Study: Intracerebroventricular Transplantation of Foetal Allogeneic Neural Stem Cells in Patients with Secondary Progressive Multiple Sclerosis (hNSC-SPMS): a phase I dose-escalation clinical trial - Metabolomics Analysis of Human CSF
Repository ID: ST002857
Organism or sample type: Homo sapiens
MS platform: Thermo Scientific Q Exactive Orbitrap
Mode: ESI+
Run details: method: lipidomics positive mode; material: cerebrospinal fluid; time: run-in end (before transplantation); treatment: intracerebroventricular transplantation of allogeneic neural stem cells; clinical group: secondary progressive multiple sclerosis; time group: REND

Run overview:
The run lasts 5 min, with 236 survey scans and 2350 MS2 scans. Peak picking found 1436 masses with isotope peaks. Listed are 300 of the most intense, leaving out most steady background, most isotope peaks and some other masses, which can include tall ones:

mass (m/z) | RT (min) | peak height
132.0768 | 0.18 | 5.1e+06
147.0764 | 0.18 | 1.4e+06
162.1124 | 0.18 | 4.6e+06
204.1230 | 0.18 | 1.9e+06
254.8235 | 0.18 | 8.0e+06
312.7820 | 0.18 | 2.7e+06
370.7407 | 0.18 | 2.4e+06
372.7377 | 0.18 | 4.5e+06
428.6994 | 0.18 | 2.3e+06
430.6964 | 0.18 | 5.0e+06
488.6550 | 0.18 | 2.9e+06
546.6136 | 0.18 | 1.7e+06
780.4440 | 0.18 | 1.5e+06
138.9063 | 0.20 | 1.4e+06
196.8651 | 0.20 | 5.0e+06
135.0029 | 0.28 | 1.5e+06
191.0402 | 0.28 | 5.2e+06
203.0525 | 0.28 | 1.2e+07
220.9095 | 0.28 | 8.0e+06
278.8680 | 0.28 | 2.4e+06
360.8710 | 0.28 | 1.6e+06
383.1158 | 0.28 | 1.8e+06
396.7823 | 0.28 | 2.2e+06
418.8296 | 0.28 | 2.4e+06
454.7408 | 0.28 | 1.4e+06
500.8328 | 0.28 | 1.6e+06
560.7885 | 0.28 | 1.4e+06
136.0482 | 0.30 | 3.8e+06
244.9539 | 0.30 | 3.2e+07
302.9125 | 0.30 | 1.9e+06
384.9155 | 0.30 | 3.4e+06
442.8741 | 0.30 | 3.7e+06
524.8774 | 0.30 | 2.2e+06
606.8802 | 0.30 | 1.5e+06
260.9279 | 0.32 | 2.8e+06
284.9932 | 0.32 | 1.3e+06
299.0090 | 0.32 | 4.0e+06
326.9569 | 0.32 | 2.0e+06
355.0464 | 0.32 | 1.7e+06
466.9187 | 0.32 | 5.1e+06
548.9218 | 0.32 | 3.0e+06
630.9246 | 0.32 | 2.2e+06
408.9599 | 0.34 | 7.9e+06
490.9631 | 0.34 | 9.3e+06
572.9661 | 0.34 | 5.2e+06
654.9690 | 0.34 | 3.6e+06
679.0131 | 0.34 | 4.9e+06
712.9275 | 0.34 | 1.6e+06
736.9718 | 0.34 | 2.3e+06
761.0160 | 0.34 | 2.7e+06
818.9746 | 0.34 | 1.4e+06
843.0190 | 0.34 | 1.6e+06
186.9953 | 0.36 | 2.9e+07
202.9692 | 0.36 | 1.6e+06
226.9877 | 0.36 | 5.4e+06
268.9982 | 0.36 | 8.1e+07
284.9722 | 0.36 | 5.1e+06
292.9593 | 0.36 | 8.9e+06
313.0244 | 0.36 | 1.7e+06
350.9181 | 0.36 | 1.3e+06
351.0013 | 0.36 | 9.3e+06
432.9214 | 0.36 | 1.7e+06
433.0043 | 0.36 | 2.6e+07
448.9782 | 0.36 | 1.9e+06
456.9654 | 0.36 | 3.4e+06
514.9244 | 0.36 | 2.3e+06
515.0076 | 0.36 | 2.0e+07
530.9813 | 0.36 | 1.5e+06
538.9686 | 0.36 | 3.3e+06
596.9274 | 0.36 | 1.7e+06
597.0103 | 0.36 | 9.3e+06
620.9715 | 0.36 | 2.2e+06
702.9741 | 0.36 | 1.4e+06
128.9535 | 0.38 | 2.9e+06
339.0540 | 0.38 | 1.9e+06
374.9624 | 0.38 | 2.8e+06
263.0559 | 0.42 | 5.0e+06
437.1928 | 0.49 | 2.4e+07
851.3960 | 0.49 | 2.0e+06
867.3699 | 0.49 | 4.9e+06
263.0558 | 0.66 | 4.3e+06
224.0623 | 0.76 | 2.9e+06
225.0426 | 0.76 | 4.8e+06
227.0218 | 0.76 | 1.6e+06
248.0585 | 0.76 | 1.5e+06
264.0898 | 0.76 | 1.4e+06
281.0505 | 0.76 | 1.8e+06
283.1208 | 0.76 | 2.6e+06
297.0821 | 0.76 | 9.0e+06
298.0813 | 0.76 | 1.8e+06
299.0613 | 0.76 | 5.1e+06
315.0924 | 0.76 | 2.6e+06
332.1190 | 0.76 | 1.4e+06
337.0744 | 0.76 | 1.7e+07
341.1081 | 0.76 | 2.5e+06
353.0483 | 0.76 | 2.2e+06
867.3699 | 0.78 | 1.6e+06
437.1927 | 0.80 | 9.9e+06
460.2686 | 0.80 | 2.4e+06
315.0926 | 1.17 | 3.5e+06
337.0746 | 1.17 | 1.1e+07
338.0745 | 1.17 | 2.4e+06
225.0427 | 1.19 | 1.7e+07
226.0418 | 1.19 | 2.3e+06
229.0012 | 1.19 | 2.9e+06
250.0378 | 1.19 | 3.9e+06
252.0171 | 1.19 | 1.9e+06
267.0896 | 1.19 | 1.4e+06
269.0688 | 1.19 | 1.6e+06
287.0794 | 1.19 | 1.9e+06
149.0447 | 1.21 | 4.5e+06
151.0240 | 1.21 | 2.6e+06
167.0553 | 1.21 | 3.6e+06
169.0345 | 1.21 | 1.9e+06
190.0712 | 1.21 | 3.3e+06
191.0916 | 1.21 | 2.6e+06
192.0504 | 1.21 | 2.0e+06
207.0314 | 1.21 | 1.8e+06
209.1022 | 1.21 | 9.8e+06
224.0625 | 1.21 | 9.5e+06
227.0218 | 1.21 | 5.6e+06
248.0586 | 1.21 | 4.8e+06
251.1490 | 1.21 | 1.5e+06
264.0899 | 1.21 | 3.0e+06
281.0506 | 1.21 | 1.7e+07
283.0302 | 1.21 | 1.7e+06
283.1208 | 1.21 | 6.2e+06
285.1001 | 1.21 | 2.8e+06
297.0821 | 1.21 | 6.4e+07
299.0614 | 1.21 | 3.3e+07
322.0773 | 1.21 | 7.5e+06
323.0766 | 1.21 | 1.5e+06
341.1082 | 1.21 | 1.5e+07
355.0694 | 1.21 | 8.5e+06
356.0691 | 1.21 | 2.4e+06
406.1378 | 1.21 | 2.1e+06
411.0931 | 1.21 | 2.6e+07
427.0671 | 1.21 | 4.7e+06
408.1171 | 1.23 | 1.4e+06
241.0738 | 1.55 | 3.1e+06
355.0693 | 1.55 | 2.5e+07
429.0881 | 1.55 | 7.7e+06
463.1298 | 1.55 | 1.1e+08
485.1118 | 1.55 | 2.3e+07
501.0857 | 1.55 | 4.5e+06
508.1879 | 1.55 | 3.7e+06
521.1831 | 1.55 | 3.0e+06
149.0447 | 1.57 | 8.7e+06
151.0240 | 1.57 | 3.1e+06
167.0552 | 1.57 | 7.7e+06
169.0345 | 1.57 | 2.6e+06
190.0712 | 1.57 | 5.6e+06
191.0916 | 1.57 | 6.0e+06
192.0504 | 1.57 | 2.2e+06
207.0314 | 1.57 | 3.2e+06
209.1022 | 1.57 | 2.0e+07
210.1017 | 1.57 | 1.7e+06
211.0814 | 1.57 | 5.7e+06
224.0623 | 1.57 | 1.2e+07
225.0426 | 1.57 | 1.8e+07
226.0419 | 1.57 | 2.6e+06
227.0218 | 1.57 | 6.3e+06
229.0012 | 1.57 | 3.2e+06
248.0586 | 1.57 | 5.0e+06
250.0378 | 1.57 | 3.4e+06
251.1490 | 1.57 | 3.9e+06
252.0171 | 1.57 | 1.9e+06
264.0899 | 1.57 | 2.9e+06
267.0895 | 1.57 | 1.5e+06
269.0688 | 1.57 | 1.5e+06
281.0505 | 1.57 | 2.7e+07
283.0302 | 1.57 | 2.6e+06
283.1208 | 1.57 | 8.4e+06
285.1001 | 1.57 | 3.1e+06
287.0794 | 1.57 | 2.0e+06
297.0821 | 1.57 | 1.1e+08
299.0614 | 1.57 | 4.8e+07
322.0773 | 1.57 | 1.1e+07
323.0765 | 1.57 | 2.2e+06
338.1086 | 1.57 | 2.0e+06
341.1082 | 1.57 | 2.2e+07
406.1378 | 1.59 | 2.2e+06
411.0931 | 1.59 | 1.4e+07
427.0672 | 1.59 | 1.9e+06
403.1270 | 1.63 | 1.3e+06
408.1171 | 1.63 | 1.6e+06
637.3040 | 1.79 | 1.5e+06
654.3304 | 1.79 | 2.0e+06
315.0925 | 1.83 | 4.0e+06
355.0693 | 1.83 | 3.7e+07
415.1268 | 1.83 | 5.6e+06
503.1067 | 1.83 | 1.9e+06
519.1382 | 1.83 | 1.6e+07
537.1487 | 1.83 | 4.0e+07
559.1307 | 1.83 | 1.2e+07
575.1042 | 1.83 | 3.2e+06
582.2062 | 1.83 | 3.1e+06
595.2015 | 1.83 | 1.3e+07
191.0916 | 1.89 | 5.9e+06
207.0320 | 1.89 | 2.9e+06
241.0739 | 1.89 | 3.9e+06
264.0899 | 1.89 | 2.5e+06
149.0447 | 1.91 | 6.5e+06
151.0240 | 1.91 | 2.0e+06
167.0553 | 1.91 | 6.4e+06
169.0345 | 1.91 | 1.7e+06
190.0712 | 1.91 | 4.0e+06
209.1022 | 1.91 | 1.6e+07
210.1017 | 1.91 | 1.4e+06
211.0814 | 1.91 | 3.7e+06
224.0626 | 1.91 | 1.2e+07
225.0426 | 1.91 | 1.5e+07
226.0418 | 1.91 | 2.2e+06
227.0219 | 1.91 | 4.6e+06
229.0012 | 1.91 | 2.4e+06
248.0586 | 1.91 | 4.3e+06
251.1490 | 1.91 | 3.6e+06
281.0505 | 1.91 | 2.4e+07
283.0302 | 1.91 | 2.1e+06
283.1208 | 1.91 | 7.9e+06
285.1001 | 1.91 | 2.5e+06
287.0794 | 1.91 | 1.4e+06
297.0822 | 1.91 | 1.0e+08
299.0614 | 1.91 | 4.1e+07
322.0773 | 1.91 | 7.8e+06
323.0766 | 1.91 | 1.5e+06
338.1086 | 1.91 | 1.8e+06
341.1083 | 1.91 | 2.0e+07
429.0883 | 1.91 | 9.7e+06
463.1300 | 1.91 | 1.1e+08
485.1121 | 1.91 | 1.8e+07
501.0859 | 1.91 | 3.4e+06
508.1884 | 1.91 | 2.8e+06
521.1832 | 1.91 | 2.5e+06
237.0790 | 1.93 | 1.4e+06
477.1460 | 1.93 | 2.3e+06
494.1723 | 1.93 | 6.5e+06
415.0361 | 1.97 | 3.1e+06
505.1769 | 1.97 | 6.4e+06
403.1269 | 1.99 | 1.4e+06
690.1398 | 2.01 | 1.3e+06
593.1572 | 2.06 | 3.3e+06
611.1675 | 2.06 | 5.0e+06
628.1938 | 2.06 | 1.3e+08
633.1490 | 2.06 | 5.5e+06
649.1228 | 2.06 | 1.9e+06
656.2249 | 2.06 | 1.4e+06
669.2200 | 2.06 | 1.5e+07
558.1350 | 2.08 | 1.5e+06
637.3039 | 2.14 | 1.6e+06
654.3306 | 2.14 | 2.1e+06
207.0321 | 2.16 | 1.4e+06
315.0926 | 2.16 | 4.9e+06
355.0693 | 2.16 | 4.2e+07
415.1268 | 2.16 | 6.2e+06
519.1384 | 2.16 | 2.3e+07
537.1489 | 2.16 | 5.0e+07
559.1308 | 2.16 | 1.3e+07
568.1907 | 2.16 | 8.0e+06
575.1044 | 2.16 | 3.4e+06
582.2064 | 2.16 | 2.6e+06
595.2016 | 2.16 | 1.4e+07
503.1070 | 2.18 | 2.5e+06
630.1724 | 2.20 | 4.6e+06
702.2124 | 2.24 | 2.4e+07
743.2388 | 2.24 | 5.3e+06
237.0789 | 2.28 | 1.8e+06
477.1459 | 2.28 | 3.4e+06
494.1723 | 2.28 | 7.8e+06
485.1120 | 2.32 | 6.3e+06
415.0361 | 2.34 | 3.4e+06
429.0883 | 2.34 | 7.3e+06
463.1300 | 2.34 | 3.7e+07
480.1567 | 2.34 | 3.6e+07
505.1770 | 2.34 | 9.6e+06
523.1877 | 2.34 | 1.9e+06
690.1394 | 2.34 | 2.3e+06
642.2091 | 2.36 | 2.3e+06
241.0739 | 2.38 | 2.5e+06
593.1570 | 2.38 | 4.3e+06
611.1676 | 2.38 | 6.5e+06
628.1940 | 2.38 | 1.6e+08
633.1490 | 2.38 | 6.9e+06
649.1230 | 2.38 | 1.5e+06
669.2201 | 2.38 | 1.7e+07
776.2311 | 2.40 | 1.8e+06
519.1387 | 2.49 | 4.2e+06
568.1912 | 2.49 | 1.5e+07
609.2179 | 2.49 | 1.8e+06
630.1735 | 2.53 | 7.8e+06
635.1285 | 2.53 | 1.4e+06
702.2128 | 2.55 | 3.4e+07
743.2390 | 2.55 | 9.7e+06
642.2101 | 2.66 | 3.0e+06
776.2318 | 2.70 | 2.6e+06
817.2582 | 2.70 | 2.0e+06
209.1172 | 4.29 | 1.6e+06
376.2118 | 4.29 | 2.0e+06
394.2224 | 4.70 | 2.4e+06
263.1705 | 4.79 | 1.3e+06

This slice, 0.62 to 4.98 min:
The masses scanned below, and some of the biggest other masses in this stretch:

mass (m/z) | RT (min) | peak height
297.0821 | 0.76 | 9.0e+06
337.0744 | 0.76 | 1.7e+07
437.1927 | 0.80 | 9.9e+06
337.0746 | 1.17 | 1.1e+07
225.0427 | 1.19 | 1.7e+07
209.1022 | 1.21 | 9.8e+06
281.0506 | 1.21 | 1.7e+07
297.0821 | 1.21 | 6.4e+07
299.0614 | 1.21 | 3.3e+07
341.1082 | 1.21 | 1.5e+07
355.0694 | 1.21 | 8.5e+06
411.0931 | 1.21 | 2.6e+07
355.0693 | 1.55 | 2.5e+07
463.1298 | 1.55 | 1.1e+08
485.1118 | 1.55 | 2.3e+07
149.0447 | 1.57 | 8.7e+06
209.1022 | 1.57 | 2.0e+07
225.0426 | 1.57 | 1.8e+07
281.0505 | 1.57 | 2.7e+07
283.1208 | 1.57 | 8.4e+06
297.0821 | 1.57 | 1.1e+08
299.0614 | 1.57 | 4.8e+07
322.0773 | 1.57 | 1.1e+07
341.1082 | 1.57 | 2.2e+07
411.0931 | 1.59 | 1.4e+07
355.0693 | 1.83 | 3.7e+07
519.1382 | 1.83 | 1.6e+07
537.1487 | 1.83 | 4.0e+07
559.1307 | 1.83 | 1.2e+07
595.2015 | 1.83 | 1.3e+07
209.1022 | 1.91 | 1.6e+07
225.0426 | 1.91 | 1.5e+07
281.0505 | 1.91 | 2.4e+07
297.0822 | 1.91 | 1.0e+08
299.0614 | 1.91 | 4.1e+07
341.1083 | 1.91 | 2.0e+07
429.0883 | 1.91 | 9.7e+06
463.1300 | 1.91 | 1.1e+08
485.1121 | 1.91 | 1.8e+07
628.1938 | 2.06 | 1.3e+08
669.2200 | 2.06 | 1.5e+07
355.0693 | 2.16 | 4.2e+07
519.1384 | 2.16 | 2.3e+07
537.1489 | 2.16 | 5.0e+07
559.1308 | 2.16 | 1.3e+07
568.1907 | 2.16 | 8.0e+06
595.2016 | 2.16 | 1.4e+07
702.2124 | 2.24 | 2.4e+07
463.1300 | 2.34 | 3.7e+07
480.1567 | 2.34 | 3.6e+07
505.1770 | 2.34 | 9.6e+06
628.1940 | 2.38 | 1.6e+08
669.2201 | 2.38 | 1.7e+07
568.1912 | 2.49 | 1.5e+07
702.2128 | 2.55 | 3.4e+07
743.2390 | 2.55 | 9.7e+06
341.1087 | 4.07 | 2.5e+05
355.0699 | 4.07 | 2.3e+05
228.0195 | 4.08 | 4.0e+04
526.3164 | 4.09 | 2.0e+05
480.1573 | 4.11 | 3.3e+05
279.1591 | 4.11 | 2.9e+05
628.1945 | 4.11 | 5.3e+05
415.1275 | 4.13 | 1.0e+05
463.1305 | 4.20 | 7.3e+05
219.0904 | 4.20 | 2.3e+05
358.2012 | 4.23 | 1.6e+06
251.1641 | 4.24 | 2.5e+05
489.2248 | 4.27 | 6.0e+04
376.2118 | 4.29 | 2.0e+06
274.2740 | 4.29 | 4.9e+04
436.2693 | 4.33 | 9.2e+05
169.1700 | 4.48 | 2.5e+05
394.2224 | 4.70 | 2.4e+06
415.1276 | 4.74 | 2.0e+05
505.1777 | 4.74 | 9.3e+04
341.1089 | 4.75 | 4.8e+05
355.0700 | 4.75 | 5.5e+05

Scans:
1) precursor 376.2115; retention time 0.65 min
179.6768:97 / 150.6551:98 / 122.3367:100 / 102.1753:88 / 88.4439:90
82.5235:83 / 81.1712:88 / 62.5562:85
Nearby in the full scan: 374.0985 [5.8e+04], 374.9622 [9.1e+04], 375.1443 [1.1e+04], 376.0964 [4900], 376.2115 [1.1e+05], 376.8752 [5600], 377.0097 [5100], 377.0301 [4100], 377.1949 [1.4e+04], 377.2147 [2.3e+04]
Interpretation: Best ion formula, uncertain: C21H30NO5+. This scan alone may not settle the call. Much of the strong signal is not assigned to this ion.

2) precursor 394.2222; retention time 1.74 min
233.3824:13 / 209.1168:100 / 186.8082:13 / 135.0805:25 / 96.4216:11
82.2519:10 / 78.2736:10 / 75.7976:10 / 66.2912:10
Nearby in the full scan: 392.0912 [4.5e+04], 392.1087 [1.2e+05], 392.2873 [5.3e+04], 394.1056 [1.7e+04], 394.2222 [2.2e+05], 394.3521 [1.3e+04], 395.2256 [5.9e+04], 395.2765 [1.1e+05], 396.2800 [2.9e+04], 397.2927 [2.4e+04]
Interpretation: [M+NH4]+ of C21H28O6, probably Bisphenol A bis(2,3-dihydroxypropyl) ether, CC(C)(c1ccc(OCC(O)CO)cc1)c1ccc(OCC(O)CO)cc1. Likely class: Benzene and substituted derivatives.
Possible structures for C21H28O6 [M+NH4]+ (probability): Bisphenol A bis(2,3-dihydroxypropyl) ether, CC(C)(c1ccc(OCC(O)CO)cc1)c1ccc(OCC(O)CO)cc1 81% | not listed 19%

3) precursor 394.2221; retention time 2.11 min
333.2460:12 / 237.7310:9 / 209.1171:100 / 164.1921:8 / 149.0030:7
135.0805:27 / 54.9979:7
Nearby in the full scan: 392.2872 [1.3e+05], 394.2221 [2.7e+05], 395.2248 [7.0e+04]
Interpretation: C21H28O6, seen as [M+NH4]+; assigned to Bisphenol A bis(2,3-dihydroxypropyl) ether, CC(C)(c1ccc(OCC(O)CO)cc1)c1ccc(OCC(O)CO)cc1. Likely class: Benzene and substituted derivatives.
Possible structures for C21H28O6 [M+NH4]+ (probability): Bisphenol A bis(2,3-dihydroxypropyl) ether, CC(C)(c1ccc(OCC(O)CO)cc1)c1ccc(OCC(O)CO)cc1 94% | not listed 6%

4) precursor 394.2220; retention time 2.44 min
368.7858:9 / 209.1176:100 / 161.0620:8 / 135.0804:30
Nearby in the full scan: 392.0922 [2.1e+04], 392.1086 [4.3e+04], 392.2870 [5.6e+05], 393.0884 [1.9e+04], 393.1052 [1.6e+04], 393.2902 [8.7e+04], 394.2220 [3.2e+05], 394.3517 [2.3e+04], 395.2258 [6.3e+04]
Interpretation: C21H28O6, seen as [M+NH4]+; assigned to Bisphenol A bis(2,3-dihydroxypropyl) ether, CC(C)(c1ccc(OCC(O)CO)cc1)c1ccc(OCC(O)CO)cc1. Likely class: Benzene and substituted derivatives.
Possible structures for C21H28O6 [M+NH4]+ (probability): Bisphenol A bis(2,3-dihydroxypropyl) ether, CC(C)(c1ccc(OCC(O)CO)cc1)c1ccc(OCC(O)CO)cc1 90% | not listed 10%

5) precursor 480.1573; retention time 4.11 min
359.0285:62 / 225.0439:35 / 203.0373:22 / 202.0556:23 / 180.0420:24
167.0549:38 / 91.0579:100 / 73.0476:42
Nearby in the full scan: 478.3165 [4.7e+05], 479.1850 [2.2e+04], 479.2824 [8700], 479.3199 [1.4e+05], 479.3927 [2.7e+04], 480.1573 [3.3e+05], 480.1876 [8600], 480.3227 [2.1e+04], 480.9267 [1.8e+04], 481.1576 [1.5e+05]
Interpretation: Reads as siloxane background ion.

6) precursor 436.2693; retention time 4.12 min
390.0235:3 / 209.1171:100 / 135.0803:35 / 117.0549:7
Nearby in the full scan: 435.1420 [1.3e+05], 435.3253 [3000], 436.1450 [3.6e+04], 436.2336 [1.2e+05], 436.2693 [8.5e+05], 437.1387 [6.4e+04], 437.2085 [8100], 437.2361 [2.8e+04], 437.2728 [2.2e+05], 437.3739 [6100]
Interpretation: [M+NH4]+ of C24H34O6, probably CC(C)OCC(O)COc1ccc(C(C)(C)c2ccc(OCC(O)CO)cc2)cc1. Likely class: Benzene and substituted derivatives.
Possible structures for C24H34O6 [M+NH4]+ (probability): CC(C)OCC(O)COc1ccc(C(C)(C)c2ccc(OCC(O)CO)cc2)cc1 78% | not listed 22%

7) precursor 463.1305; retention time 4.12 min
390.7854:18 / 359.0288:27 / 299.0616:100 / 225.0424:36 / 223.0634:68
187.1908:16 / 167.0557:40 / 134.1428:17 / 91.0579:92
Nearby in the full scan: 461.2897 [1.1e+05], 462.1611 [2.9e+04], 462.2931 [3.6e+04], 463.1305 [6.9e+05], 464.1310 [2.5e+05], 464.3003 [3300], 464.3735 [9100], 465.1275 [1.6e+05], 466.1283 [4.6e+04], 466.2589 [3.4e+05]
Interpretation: Reads as siloxane background ion.

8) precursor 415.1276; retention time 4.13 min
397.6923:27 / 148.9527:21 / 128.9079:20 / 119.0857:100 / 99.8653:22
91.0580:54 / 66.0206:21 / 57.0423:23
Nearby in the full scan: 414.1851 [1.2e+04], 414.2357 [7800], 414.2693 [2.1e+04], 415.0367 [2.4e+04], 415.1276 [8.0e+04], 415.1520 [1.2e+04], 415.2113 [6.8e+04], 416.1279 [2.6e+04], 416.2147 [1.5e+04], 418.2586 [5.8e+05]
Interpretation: Reads as siloxane background ion. This scan alone may not settle the call. The spectrum may be mixed.

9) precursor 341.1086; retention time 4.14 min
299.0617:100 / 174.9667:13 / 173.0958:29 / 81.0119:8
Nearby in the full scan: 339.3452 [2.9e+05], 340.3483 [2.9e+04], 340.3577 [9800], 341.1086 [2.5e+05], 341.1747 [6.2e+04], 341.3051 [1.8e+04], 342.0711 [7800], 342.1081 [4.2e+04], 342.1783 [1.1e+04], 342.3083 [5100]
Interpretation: Reads as siloxane background ion. This scan alone may not settle the call.

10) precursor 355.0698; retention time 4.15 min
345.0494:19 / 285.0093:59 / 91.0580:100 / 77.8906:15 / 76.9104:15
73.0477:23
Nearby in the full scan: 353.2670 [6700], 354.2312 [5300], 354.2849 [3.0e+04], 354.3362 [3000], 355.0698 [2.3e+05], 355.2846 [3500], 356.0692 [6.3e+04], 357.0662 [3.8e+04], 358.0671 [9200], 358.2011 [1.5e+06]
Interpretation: Reads as siloxane background ion.

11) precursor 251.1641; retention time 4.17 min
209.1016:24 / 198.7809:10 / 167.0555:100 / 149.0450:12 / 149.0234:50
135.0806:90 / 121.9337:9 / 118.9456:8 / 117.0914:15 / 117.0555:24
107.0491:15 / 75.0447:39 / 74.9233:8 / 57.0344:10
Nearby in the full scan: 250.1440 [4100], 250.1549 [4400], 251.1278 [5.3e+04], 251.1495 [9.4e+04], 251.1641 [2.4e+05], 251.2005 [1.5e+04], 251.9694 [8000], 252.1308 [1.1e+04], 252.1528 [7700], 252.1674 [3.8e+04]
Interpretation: Best ion formula, uncertain: C15H23O3+.

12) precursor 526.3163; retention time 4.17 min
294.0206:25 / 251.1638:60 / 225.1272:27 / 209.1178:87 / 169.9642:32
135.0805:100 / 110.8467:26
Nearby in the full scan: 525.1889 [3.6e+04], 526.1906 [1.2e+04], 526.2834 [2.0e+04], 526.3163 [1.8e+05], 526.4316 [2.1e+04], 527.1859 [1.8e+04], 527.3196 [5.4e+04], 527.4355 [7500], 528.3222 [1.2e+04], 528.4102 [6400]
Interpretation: Likely formula C31H40O6 ([M+NH4]+, ion C31H44NO6+).

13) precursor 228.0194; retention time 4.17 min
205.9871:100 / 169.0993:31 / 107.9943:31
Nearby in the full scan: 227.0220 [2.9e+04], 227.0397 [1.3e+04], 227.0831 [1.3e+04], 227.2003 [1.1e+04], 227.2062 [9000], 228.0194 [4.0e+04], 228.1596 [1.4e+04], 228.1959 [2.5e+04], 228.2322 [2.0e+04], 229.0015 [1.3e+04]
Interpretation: Reads as inorganic or metal-containing ion. This scan alone may not settle the call. The spectrum may be mixed.

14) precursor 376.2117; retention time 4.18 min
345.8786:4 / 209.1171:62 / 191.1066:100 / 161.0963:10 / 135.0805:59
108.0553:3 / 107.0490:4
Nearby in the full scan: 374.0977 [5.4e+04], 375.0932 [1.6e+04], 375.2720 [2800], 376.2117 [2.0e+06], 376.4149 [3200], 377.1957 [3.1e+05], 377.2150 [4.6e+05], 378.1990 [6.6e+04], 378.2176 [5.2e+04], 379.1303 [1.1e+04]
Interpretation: [M+NH4]+ of C21H26O5, probably Bisphenol A (2,3-dihydroxypropyl) glycidyl ether, CC(C)(c1ccc(OCC(O)CO)cc1)c1ccc(OCC2CO2)cc1.
Possible structures for C21H26O5 [M+NH4]+ (probability): Bisphenol A (2,3-dihydroxypropyl) glycidyl ether, CC(C)(c1ccc(OCC(O)CO)cc1)c1ccc(OCC2CO2)cc1 88% | not listed 12%

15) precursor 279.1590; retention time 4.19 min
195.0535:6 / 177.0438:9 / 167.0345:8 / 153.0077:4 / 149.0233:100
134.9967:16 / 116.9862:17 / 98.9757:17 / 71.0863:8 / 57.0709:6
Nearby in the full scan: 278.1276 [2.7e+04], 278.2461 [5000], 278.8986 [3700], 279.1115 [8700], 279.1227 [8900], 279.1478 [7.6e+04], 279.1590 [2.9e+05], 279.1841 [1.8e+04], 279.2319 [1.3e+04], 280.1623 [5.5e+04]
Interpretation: [M+H]+ of C16H22O4; best candidate, uncertain: MEHP, CCCCC(CC)COC(=O)c1ccccc1C(=O)O. Likely class: Benzene and substituted derivatives.
Possible structures for C16H22O4 [M+H]+ (probability): MEHP, CCCCC(CC)COC(=O)c1ccccc1C(=O)O 55% | Dibutyl phthalate, CCCCOC(=O)c1ccccc1C(=O)OCCCC 8% | Octyl hydrogen phthalate, CCCCCCCCOC(=O)c1ccccc1C(=O)O 6% | Diisobutyl phthalate, CC(C)COC(=O)c1ccccc1C(=O)OCC(C)C 4% | not listed 27%

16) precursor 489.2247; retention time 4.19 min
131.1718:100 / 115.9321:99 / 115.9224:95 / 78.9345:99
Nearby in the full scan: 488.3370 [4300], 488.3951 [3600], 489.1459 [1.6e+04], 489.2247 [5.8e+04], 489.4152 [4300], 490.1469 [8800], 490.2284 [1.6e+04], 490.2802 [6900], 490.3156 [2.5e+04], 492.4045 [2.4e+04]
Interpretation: Composition C28H34NaO6+; not identified further. This ion alone may not settle the call. Much of the strong signal is not assigned to this ion.

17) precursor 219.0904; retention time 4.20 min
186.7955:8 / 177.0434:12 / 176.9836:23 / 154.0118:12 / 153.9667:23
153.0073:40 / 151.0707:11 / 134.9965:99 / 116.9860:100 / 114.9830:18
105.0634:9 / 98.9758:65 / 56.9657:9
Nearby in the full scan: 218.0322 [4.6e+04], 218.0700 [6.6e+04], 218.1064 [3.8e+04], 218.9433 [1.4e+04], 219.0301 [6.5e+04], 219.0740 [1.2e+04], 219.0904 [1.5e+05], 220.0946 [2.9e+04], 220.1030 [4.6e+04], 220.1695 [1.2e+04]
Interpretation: Likely calcium adduct ion: CaC8H19O4+. The spectrum may be mixed.

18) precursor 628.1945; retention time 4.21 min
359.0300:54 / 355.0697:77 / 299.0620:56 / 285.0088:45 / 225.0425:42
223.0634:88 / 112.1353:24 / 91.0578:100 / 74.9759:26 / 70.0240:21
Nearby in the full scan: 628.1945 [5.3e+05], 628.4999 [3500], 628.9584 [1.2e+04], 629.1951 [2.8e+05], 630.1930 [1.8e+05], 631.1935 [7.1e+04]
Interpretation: Reads as siloxane background ion.

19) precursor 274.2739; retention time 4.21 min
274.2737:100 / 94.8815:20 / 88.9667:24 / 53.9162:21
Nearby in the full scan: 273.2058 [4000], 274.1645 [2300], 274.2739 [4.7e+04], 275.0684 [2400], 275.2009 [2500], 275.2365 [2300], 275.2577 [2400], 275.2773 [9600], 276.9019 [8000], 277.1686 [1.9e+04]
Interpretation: Best ion formula, uncertain: C16H36NO2+.

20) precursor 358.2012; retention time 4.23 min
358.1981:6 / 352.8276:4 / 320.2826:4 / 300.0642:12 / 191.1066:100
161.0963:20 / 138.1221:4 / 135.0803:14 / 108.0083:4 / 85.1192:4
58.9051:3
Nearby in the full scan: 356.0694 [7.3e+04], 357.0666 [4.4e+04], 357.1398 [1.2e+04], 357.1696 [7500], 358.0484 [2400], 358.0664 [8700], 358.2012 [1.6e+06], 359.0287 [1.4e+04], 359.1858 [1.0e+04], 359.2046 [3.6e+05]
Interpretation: [M+NH4]+ of C21H24O4, probably Bisphenol A diglycidyl ether, CC(C)(c1ccc(OCC2CO2)cc1)c1ccc(OCC2CO2)cc1. Likely class: Benzene and substituted derivatives.
Possible structures for C21H24O4 [M+NH4]+ (probability): Bisphenol A diglycidyl ether, CC(C)(c1ccc(OCC2CO2)cc1)c1ccc(OCC2CO2)cc1 88% | not listed 12%

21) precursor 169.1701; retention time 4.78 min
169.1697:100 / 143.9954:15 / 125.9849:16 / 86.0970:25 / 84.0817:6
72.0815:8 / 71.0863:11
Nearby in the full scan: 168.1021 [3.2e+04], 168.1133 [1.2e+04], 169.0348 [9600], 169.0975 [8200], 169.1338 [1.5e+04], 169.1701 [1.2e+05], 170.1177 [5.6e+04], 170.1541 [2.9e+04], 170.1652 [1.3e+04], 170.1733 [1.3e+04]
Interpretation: Best ion formula, uncertain: C10H21N2+.
Possible structures for C10H22N2O [M+H-H2O]+ (probability): putrescine-C6:0, CCCCCC(=O)NCCCCN (in silico) 7% | N-(4-aminobutyl)-2,3-dimethylbutanamide, CC(C)C(C)C(=O)NCCCCN 7% | CCCCNCCCCNC(C)=O 5% | not listed 81%

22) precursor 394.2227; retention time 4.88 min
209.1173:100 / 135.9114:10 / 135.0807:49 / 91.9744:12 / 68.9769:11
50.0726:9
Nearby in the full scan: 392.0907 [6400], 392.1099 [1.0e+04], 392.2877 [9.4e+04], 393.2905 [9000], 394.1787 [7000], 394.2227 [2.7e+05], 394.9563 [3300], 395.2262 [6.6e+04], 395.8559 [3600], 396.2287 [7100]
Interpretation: [M+NH4]+ of C21H28O6, probably Bisphenol A bis(2,3-dihydroxypropyl) ether, CC(C)(c1ccc(OCC(O)CO)cc1)c1ccc(OCC(O)CO)cc1. Likely class: Benzene and substituted derivatives.
Possible structures for C21H28O6 [M+NH4]+ (probability): Bisphenol A bis(2,3-dihydroxypropyl) ether, CC(C)(c1ccc(OCC(O)CO)cc1)c1ccc(OCC(O)CO)cc1 84% | not listed 16%

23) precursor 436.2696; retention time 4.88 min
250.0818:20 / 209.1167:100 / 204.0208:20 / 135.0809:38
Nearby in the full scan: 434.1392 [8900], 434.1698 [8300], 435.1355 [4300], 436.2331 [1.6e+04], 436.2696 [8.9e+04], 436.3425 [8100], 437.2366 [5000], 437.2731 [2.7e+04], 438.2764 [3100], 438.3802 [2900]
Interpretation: Composition C24H38NO6+; not identified further. This scan alone may not settle the call.

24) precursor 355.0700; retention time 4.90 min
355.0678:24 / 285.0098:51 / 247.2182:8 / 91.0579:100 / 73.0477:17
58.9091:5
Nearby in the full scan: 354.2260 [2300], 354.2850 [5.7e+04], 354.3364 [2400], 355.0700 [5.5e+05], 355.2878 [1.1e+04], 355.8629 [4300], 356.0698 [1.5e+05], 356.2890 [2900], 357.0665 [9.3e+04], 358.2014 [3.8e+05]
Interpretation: Reads as siloxane background ion.

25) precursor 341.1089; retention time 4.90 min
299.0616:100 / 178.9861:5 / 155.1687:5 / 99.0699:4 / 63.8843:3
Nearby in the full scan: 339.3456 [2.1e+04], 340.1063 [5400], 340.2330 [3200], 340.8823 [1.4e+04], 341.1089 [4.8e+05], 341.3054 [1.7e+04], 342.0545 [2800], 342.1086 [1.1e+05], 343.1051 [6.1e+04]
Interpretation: Reads as siloxane background ion. This scan alone may not settle the call.

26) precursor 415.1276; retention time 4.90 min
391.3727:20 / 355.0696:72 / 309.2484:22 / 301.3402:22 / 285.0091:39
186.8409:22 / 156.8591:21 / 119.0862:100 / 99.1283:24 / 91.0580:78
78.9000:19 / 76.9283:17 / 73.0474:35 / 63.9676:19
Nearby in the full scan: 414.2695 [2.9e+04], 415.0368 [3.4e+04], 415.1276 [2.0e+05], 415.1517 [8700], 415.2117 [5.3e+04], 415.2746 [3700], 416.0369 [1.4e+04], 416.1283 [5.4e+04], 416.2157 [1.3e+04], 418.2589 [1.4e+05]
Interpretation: Reads as siloxane background ion.

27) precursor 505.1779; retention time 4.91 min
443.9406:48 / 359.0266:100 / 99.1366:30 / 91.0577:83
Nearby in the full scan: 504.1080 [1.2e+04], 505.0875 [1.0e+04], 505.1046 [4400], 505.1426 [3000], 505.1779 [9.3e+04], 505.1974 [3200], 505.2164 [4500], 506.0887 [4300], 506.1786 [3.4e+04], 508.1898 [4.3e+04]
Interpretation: Reads as siloxane background ion. This scan alone may not settle the call.

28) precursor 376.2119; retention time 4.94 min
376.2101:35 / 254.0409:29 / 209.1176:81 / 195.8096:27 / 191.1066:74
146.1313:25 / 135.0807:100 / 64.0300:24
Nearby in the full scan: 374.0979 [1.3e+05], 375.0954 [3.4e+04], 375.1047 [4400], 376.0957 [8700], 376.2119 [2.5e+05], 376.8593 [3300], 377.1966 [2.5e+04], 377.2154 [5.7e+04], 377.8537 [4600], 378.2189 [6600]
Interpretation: [M+NH4]+ of C21H26O5; best candidate, uncertain: Bisphenol A (2,3-dihydroxypropyl) glycidyl ether, CC(C)(c1ccc(OCC(O)CO)cc1)c1ccc(OCC2CO2)cc1. Likely class: Benzene and substituted derivatives.
Possible structures for C21H26O5 [M+NH4]+ (probability): Bisphenol A (2,3-dihydroxypropyl) glycidyl ether, CC(C)(c1ccc(OCC(O)CO)cc1)c1ccc(OCC2CO2)cc1 64% | not listed 36%

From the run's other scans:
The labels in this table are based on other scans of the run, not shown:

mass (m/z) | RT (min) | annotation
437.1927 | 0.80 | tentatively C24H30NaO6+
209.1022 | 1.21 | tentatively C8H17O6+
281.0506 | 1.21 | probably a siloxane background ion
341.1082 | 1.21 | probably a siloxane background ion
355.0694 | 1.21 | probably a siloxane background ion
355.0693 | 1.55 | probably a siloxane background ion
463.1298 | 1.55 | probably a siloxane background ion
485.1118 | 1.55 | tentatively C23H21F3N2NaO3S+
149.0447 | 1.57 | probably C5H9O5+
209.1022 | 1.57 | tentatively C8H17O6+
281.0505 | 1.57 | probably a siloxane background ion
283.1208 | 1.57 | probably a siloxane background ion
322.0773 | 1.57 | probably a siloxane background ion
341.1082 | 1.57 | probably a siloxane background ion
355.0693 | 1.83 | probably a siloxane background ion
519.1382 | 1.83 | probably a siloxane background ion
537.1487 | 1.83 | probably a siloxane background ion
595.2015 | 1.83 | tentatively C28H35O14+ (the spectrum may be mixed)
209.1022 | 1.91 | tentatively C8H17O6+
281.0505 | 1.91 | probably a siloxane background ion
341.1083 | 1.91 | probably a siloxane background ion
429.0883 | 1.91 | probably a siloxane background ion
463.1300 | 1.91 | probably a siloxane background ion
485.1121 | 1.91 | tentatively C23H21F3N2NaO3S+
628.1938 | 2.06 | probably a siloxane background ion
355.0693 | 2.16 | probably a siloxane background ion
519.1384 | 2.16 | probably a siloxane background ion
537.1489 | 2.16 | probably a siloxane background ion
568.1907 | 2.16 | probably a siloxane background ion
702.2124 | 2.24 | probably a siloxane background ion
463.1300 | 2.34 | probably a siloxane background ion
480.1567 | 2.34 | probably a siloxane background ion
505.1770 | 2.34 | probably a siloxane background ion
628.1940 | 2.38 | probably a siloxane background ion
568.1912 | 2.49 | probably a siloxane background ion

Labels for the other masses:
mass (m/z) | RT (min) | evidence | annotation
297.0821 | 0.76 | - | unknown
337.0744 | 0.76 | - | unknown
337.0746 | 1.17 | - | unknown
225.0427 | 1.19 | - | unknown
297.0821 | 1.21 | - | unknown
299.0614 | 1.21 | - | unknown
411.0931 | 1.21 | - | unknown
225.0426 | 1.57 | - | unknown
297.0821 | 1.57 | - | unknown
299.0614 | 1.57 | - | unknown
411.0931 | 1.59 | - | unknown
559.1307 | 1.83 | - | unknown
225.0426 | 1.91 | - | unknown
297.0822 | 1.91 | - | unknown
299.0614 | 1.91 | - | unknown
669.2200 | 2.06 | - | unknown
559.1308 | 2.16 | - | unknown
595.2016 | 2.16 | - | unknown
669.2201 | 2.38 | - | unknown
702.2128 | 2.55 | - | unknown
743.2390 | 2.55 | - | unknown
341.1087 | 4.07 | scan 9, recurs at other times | probably a siloxane background ion (perhaps background, or a peak's tail)
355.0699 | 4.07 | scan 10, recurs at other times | probably a siloxane background ion (perhaps background, or a peak's tail)
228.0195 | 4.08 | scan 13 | probably an inorganic or metal-containing ion
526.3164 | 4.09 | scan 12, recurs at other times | probably C31H40O6 [M+NH4]+ (perhaps background, or a peak's tail)
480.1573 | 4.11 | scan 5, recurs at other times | probably a siloxane background ion (perhaps background, or a peak's tail)
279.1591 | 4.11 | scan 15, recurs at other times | tentatively MEHP, C16H22O4 [M+H]+, usually a lab contaminant (perhaps background, or a peak's tail)
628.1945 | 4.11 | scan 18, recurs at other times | probably a siloxane background ion (perhaps background, or a peak's tail)
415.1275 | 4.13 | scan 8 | probably a siloxane background ion
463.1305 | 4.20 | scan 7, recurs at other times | probably a siloxane background ion (perhaps background, or a peak's tail)
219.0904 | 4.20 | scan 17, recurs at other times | probably a calcium adduct ion (perhaps background, or a peak's tail)
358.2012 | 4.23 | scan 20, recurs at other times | likely Bisphenol A diglycidyl ether, C21H24O4 [M+NH4]+, usually a lab contaminant (perhaps background, or a peak's tail)
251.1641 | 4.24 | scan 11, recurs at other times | tentatively C15H23O3+ (perhaps background, or a peak's tail)
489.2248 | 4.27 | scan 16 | probably C28H34NaO6+ (the spectrum may be mixed)
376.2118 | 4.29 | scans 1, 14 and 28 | likely Bisphenol A (2,3-dihydroxypropyl) glycidyl ether, C21H26O5 [M+NH4]+, usually a lab contaminant
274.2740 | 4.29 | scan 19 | tentatively C16H36NO2+
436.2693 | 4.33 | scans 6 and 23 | likely CC(C)OCC(O)COc1ccc(C(C)(C)c2ccc(OCC(O)CO)cc2)cc1, C24H34O6 [M+NH4]+, usually a lab contaminant
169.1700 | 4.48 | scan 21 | tentatively C10H21N2+
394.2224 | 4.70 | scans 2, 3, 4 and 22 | likely Bisphenol A bis(2,3-dihydroxypropyl) ether, C21H28O6 [M+NH4]+, usually a lab contaminant
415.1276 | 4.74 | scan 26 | probably a siloxane background ion
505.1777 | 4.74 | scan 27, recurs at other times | probably a siloxane background ion (perhaps background, or a peak's tail)
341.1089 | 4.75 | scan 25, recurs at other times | probably a siloxane background ion (perhaps background, or a peak's tail)
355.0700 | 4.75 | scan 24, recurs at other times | probably a siloxane background ion (perhaps background, or a peak's tail)